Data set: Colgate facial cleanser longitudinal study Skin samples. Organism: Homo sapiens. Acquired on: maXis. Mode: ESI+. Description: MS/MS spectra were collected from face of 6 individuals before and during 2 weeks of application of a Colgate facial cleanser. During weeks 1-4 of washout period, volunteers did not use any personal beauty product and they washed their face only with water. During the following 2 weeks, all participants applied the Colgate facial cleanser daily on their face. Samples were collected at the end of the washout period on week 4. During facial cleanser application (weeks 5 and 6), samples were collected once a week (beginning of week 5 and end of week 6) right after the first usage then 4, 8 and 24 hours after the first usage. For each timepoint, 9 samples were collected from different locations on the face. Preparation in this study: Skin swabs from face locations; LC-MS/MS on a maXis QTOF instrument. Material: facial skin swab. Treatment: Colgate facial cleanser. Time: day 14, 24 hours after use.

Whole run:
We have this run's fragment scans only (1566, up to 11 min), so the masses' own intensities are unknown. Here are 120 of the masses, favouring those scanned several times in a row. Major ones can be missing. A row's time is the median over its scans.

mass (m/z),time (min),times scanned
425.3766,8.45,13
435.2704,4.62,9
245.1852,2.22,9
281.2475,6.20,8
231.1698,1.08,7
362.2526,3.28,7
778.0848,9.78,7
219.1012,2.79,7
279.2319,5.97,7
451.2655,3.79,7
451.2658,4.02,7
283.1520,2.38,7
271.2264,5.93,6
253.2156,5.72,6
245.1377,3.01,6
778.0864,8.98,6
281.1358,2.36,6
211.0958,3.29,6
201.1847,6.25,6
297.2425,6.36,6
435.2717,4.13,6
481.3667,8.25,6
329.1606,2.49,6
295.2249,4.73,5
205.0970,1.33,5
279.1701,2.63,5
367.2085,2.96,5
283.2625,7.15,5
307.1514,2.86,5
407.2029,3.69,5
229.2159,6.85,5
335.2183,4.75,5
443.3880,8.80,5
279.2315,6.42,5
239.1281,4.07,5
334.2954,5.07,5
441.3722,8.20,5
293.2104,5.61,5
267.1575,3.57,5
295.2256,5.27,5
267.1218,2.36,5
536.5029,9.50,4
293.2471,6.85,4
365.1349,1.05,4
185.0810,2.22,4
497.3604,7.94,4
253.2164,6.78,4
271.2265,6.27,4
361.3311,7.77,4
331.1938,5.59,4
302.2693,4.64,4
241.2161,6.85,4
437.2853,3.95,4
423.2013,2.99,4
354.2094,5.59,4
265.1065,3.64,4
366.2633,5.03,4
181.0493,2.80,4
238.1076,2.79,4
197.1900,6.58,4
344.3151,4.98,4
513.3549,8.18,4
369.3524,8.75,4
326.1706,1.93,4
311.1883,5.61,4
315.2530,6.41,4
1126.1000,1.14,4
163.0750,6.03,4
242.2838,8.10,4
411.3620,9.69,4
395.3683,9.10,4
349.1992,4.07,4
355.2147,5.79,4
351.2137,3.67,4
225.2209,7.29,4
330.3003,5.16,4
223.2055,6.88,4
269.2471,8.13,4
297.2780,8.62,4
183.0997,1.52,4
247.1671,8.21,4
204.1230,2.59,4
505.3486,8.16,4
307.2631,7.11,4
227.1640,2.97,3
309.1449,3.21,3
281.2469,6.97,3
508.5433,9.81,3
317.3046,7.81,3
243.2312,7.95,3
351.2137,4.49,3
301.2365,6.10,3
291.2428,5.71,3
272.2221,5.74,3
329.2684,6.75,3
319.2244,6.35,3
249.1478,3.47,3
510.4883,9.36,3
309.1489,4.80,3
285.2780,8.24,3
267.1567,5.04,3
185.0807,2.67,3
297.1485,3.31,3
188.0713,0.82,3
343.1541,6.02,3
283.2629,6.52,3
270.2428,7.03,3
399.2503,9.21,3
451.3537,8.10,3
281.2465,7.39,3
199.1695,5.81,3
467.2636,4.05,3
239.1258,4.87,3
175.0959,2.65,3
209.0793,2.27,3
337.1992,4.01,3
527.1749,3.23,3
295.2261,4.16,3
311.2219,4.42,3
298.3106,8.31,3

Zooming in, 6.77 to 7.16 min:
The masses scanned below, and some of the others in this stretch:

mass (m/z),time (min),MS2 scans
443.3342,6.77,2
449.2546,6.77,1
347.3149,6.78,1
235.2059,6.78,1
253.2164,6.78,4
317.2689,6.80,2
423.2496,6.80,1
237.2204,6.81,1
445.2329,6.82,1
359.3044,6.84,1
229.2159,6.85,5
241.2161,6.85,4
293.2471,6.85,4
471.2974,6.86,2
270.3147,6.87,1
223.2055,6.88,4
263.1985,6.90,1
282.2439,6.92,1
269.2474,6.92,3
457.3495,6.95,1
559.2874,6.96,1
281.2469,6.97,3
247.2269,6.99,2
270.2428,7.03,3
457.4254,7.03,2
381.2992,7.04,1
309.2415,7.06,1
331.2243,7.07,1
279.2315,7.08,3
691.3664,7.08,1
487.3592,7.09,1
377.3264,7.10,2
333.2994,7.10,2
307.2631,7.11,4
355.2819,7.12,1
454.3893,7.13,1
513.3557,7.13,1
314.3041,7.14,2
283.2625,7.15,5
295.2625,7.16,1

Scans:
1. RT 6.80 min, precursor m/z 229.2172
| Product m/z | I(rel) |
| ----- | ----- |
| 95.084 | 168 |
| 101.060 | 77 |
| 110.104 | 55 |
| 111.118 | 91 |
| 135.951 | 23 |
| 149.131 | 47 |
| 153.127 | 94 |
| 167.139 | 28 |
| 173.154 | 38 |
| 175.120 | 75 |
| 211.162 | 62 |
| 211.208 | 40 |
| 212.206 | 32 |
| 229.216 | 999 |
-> Composition C14H29O2+; not identified further. This scan alone may not settle the call.

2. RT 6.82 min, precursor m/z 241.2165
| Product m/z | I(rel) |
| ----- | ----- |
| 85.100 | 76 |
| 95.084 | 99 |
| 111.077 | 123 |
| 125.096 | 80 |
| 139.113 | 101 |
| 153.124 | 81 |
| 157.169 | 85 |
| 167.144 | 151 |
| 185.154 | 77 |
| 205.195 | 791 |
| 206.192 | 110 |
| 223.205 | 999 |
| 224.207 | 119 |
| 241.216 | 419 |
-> Ion C15H29O2+, likely [M+H]+ of C15H28O2; structure open. Estimated probability 0.91.
Fragment ions:
m/z 241.216 C15H29O2+ precursor
m/z 223.205 C15H27O+ loss of H2O
m/z 205.195 C15H25+ loss of 2 H2O
m/z 185.154 C11H21O2+ loss of C4H8
m/z 167.144 C11H19O+ loss of C4H10O
m/z 125.096 C8H13O+
m/z 95.084 C7H11+
m/z 85.100 C6H13+

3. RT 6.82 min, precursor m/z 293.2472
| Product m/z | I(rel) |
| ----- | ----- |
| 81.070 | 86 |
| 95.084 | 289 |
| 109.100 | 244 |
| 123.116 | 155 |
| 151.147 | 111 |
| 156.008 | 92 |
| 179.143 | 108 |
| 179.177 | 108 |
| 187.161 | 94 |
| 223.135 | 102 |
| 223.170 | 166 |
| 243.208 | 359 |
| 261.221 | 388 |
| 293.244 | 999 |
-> Neutral losses: CH4O to 261.221. By mass alone: 81.070 C6H9+.

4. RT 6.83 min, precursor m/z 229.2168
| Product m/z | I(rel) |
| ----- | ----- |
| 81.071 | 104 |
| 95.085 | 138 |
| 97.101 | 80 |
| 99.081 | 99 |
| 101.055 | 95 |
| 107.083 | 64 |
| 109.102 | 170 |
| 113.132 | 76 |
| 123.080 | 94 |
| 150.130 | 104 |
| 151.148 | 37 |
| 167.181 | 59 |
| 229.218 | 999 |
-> Tentative composition C14H29O2+. Estimated probability 0.81.
Fragment ions:
m/z 229.218 C14H29O2+ precursor
m/z 151.148 C11H19+
m/z 113.132 C8H17+
m/z 109.102 C8H13+
m/z 99.081 C6H11O+
m/z 97.101 C7H13+
m/z 95.085 C7H11+

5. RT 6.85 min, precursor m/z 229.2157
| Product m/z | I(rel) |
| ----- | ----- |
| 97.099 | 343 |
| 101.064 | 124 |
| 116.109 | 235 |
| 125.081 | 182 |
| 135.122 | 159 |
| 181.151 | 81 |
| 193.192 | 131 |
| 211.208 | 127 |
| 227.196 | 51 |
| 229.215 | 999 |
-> Tentative composition C14H29O2+.

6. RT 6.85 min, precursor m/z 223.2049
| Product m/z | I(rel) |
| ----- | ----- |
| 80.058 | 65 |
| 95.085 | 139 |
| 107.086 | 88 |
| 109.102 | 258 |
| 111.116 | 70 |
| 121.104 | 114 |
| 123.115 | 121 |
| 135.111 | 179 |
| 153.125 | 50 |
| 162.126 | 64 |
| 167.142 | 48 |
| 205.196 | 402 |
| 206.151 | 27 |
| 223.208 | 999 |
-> Comes out with scan 2, and together they fit one molecule, C15H28O2, as [M+H]+ there and [M+H-H2O]+ here. Without that clue: Neutral losses: C4H8 to 167.142. By mass alone: 111.116 C8H15+, 109.102 C8H13+, 107.086 C8H11+, 95.085 C7H11+.

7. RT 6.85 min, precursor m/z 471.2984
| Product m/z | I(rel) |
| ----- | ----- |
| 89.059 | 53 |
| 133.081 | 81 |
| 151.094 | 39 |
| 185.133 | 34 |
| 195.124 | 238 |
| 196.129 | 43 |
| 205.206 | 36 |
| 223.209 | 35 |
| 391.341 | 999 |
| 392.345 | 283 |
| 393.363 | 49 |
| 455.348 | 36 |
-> Tentative composition C22H47O8S+. Another ion of the same compound would help confirm this. Estimated probability 0.78.
Fragment ions:
m/z 391.341 C22H47O5+ loss of SO3
m/z 89.059 C4H9O2+

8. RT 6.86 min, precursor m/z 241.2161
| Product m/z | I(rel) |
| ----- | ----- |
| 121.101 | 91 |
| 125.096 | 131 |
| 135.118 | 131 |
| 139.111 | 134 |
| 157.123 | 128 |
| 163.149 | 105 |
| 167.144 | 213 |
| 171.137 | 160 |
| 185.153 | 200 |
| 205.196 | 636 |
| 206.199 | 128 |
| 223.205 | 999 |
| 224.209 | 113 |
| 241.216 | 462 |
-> Ion C15H29O2+, likely [M+H]+ of C15H28O2; structure open. Estimated probability 0.94.
Fragment ions:
m/z 241.216 C15H29O2+ precursor
m/z 223.205 C15H27O+ loss of H2O
m/z 205.196 C15H25+ loss of 2 H2O
m/z 185.153 C11H21O2+ loss of C4H8
m/z 171.137 C10H19O2+ loss of C5H10
m/z 163.149 C12H19+
m/z 157.123 C9H17O2+ loss of C6H12
m/z 139.111 C9H15O+
m/z 125.096 C8H13O+
m/z 121.101 C9H13+

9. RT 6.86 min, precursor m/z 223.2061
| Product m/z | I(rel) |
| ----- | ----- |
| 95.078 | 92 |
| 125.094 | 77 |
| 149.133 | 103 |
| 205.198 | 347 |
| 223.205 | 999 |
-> Elutes with scan 2, and the two masses fit one molecule, C15H28O2, as [M+H]+ there and [M+H-H2O]+ here. That would make the ion C15H27O+.

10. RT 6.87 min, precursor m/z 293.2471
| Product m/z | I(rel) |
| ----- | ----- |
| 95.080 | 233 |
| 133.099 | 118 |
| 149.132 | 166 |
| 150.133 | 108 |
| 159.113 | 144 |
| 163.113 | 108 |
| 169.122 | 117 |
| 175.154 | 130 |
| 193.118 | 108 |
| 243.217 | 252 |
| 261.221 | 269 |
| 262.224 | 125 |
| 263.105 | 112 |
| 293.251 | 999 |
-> Neutral losses: CH4O to 261.221.

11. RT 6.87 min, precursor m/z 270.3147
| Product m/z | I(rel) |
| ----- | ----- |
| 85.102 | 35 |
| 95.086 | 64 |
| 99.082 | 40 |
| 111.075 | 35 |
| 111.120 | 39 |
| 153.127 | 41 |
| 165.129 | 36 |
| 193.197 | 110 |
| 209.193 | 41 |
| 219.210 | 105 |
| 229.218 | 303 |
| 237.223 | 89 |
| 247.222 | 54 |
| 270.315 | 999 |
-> Tentative composition C18H40N+.

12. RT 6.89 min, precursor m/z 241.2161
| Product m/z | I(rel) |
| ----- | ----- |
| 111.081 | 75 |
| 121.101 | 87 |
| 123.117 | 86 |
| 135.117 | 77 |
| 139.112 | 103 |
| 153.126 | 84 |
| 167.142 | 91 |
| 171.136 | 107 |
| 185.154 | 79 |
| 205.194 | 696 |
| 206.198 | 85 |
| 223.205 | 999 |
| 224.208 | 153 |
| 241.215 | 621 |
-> Ion C15H29O2+, likely [M+H]+ of C15H28O2; structure open. Estimated probability 0.94.
Fragment ions:
m/z 241.215 C15H29O2+ precursor
m/z 223.205 C15H27O+ loss of H2O
m/z 205.194 C15H25+ loss of 2 H2O
m/z 185.154 C11H21O2+ loss of C4H8
m/z 171.136 C10H19O2+ loss of C5H10
m/z 167.142 C11H19O+ loss of C4H10O
m/z 153.126 C10H17O+ loss of C5H12O
m/z 139.112 C9H15O+
m/z 123.117 C9H15+
m/z 121.101 C9H13+
m/z 111.081 C7H11O+

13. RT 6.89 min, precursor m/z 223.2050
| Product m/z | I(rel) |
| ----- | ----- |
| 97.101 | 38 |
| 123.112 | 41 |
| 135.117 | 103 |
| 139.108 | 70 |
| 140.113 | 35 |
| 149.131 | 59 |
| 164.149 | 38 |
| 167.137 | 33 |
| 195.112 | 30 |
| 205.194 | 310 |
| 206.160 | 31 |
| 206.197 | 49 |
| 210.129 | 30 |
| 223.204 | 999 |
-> Appears at about the same time as scan 2, and together they fit one molecule, C15H28O2, as [M+H]+ there and [M+H-H2O]+ here. The ion is then C15H27O+.
Possible structures for C15H26O [M+H]+ (probability):
Guaiol(-), CC1CCC(C(C)(C)O)CC2=C1CCC2C: 0.34
C=C(C)C1CC(C)C2C(O)CCC(C)C2C1: 0.12
Patchoulol, CC1CCC2(O)C(C)(C)C3CCC2(C)C1C3: 0.09
none of these: 0.45
Fragment ions:
m/z 223.204 C15H27O+ precursor
m/z 205.194 C15H25+ loss of H2O
m/z 149.131 C11H17+ loss of C4H10O
m/z 135.117 C10H15+ loss of C5H12O
m/z 97.101 C7H13+

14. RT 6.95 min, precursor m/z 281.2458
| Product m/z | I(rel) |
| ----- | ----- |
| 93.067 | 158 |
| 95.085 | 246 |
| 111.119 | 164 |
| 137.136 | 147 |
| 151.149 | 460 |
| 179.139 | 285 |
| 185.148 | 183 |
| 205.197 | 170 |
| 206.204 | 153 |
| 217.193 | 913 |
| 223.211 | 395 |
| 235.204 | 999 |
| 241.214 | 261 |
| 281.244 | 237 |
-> Tentatively the lipid FA 16:2 ethyl ester (C18H32O2, [M+H]+).

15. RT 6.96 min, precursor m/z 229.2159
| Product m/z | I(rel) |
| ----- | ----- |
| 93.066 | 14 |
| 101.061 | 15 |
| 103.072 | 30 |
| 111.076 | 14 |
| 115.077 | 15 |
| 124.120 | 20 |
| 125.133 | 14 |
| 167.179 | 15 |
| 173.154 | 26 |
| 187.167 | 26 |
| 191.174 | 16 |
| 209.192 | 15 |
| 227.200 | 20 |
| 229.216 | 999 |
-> Tentative composition C14H29O2+.

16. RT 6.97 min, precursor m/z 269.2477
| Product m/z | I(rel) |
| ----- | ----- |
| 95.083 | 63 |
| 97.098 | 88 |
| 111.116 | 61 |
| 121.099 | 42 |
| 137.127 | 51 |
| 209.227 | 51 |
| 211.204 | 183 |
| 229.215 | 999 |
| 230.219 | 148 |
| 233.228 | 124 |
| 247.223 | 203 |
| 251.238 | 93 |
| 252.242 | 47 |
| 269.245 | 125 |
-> Composition C17H33O2+; not identified further. This scan alone may not settle the call. Estimated probability 0.97.
Fragment ions:
m/z 269.245 C17H33O2+ precursor
m/z 251.238 C17H31O+ loss of H2O
m/z 229.215 C14H29O2+ loss of C3H4
m/z 211.204 C14H27O+ loss of C3H6O
m/z 209.227 C15H29+ loss of C2H4O2
m/z 111.116 C8H15+

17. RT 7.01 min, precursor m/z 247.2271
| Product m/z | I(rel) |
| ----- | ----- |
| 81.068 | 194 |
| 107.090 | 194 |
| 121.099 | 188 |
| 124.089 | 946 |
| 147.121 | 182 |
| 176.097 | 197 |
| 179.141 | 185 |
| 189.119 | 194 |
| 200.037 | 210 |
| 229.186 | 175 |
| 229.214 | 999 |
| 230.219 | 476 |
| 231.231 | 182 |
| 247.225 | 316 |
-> Tentative composition C14H31O3+. This scan alone may not settle the call.

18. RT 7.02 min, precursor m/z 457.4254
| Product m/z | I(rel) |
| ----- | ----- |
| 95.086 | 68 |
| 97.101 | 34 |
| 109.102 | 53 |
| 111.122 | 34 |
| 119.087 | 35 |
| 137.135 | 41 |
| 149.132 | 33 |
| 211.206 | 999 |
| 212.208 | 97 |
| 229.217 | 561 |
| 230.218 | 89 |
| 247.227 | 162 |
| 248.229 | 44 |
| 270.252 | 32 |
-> Composition C28H57O4+; not identified further. Estimated probability 0.99.
Fragment ions:
m/z 247.227 C14H31O3+
m/z 229.217 C14H29O2+
m/z 211.206 C14H27O+
m/z 109.102 C8H13+
m/z 95.086 C7H11+

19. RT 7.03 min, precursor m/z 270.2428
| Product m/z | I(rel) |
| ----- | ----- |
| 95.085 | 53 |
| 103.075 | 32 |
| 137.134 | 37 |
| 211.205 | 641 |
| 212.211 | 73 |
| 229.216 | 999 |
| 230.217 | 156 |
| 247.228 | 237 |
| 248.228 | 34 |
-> Tentative composition C16H32NO2+. Estimated probability 0.84.
Fragment ions:
m/z 229.216 C14H29O2+ loss of C2H3N
m/z 211.205 C14H27O+ loss of C2H5NO
m/z 95.085 C7H11+

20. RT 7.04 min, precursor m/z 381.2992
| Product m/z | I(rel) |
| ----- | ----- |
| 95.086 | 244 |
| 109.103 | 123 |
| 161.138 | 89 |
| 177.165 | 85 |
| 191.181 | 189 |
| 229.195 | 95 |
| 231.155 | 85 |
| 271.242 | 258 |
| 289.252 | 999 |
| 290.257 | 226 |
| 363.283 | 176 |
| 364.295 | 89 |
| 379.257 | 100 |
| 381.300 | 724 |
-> Tentatively the lipid MG 20:3 (C23H40O4, [M+H]+). Estimated probability 0.58.
Fragment ions:
m/z 381.300 C23H41O4+ precursor
m/z 289.252 C20H33O+ loss of C3H8O3
m/z 271.242 C20H31+
m/z 95.086 C7H11+

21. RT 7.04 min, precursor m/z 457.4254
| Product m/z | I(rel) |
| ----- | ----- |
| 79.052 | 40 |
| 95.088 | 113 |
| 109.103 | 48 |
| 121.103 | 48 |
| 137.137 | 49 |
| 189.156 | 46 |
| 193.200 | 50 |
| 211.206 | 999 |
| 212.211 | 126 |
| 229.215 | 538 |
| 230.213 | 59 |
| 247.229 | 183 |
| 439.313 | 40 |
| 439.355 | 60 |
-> Tentative composition C28H57O4+. This scan alone may not settle the call. Estimated probability 0.82.
Fragment ions:
m/z 229.215 C14H29O2+
m/z 211.206 C14H27O+

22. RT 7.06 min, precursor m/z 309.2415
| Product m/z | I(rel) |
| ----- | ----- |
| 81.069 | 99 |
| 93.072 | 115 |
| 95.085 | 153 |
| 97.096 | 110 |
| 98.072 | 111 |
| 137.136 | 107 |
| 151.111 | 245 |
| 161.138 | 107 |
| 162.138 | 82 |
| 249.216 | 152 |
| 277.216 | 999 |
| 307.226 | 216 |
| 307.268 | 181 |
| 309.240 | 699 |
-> Tentative composition C19H33O3+. Estimated probability 0.83.
Fragment ions:
m/z 309.240 C19H33O3+ precursor
m/z 277.216 C18H29O2+ loss of CH4O
m/z 151.111 C10H15O+
m/z 95.085 C7H11+
m/z 81.069 C6H9+

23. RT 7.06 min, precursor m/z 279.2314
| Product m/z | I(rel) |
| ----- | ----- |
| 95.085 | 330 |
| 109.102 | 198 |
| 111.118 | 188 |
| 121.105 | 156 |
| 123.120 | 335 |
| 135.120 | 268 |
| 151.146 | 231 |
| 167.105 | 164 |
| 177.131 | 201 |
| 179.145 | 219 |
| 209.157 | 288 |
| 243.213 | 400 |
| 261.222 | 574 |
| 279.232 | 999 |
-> Composition C18H31O2+; not identified further.

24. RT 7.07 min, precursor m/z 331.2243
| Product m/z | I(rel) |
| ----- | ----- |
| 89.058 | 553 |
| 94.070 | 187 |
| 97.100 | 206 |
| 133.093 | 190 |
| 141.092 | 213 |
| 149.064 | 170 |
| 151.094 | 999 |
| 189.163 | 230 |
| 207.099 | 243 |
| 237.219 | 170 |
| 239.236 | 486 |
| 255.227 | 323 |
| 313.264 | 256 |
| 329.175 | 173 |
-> By mass alone: 141.092 C8H13O2+, 97.100 C7H13+.

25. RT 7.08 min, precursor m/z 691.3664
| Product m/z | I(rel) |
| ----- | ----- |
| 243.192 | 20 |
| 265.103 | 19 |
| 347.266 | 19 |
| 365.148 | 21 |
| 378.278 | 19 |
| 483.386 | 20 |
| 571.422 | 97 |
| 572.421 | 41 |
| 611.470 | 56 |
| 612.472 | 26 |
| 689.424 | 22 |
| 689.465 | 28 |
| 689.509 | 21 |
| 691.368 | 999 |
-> Tentative composition C35H56NaO12+. This scan alone may not settle the call.

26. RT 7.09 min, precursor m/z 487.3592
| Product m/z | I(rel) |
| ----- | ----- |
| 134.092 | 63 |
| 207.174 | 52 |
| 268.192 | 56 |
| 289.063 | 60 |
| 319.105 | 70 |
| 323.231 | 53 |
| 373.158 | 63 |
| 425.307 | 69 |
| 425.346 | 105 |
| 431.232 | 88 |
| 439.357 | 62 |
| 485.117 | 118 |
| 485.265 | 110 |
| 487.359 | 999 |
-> Tentative composition C25H52NaO7+. Another ion of the same compound would help confirm this.

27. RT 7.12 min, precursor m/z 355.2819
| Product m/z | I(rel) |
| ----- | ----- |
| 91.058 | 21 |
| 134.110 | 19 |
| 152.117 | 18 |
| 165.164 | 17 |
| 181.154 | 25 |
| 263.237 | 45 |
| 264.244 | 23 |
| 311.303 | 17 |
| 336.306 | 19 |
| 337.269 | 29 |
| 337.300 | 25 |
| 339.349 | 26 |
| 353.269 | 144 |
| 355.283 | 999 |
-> Composition C21H39O4+; not identified further. This scan alone may not settle the call.

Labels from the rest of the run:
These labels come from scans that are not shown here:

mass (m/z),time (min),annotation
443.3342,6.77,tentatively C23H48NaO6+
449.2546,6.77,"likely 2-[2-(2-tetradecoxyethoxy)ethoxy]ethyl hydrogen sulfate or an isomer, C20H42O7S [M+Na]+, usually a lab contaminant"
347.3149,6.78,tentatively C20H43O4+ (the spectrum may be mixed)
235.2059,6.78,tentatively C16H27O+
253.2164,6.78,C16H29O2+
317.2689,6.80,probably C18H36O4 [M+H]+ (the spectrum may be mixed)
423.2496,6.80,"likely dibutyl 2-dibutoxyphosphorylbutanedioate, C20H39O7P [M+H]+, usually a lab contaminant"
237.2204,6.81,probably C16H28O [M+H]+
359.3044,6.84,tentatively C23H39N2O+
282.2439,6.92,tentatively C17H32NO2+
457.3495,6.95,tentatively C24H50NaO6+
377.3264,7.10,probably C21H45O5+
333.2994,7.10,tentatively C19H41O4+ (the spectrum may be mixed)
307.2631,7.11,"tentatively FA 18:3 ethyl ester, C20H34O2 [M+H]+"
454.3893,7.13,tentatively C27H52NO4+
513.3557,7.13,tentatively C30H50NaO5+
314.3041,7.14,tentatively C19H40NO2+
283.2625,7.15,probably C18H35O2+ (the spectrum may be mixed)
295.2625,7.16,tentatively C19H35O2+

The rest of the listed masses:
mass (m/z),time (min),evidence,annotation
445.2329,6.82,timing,"probably [M+Na]+ of the molecule that gives 423.2496 (likely dibutyl 2-dibutoxyphosphorylbutanedioate), usually a lab contaminant"
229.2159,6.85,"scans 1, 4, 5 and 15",probably C14H29O2+
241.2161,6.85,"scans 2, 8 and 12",probably C15H28O2 [M+H]+
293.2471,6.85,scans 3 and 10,unlabelled
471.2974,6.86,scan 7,tentatively C22H47O8S+
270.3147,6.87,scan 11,tentatively C18H40N+
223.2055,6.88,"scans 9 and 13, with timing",probably [M+H-H2O]+ of the molecule that gives 241.2161 (C15H28O2)
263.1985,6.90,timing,probably [M+Na]+ of the molecule that gives 241.2161 (C15H28O2)
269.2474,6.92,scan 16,probably C17H33O2+
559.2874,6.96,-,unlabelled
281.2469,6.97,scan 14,"tentatively FA 16:2 ethyl ester, C18H32O2 [M+H]+"
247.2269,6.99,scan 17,tentatively C14H31O3+
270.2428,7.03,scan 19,tentatively C16H32NO2+
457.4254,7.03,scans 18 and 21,C28H57O4+
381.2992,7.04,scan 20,"tentatively MG 20:3, C23H40O4 [M+H]+"
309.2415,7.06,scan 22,tentatively C19H33O3+
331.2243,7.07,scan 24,unlabelled
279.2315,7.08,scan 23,probably C18H31O2+
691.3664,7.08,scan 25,tentatively C35H56NaO12+
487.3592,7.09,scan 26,tentatively C25H52NaO7+
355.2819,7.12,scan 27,probably C21H39O4+

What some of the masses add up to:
- At 6.80 min, 2 masses probably come from one molecule, likely dibutyl 2-dibutoxyphosphorylbutanedioate (C20H39O7P), usually a lab contaminant: 423.2496 [M+H]+ and 445.2329 [M+Na]+.
- At 6.85 min, 3 masses probably come from one molecule, C15H28O2: 241.2161 [M+H]+, 263.1985 [M+Na]+ and 223.2055 [M+H-H2O]+.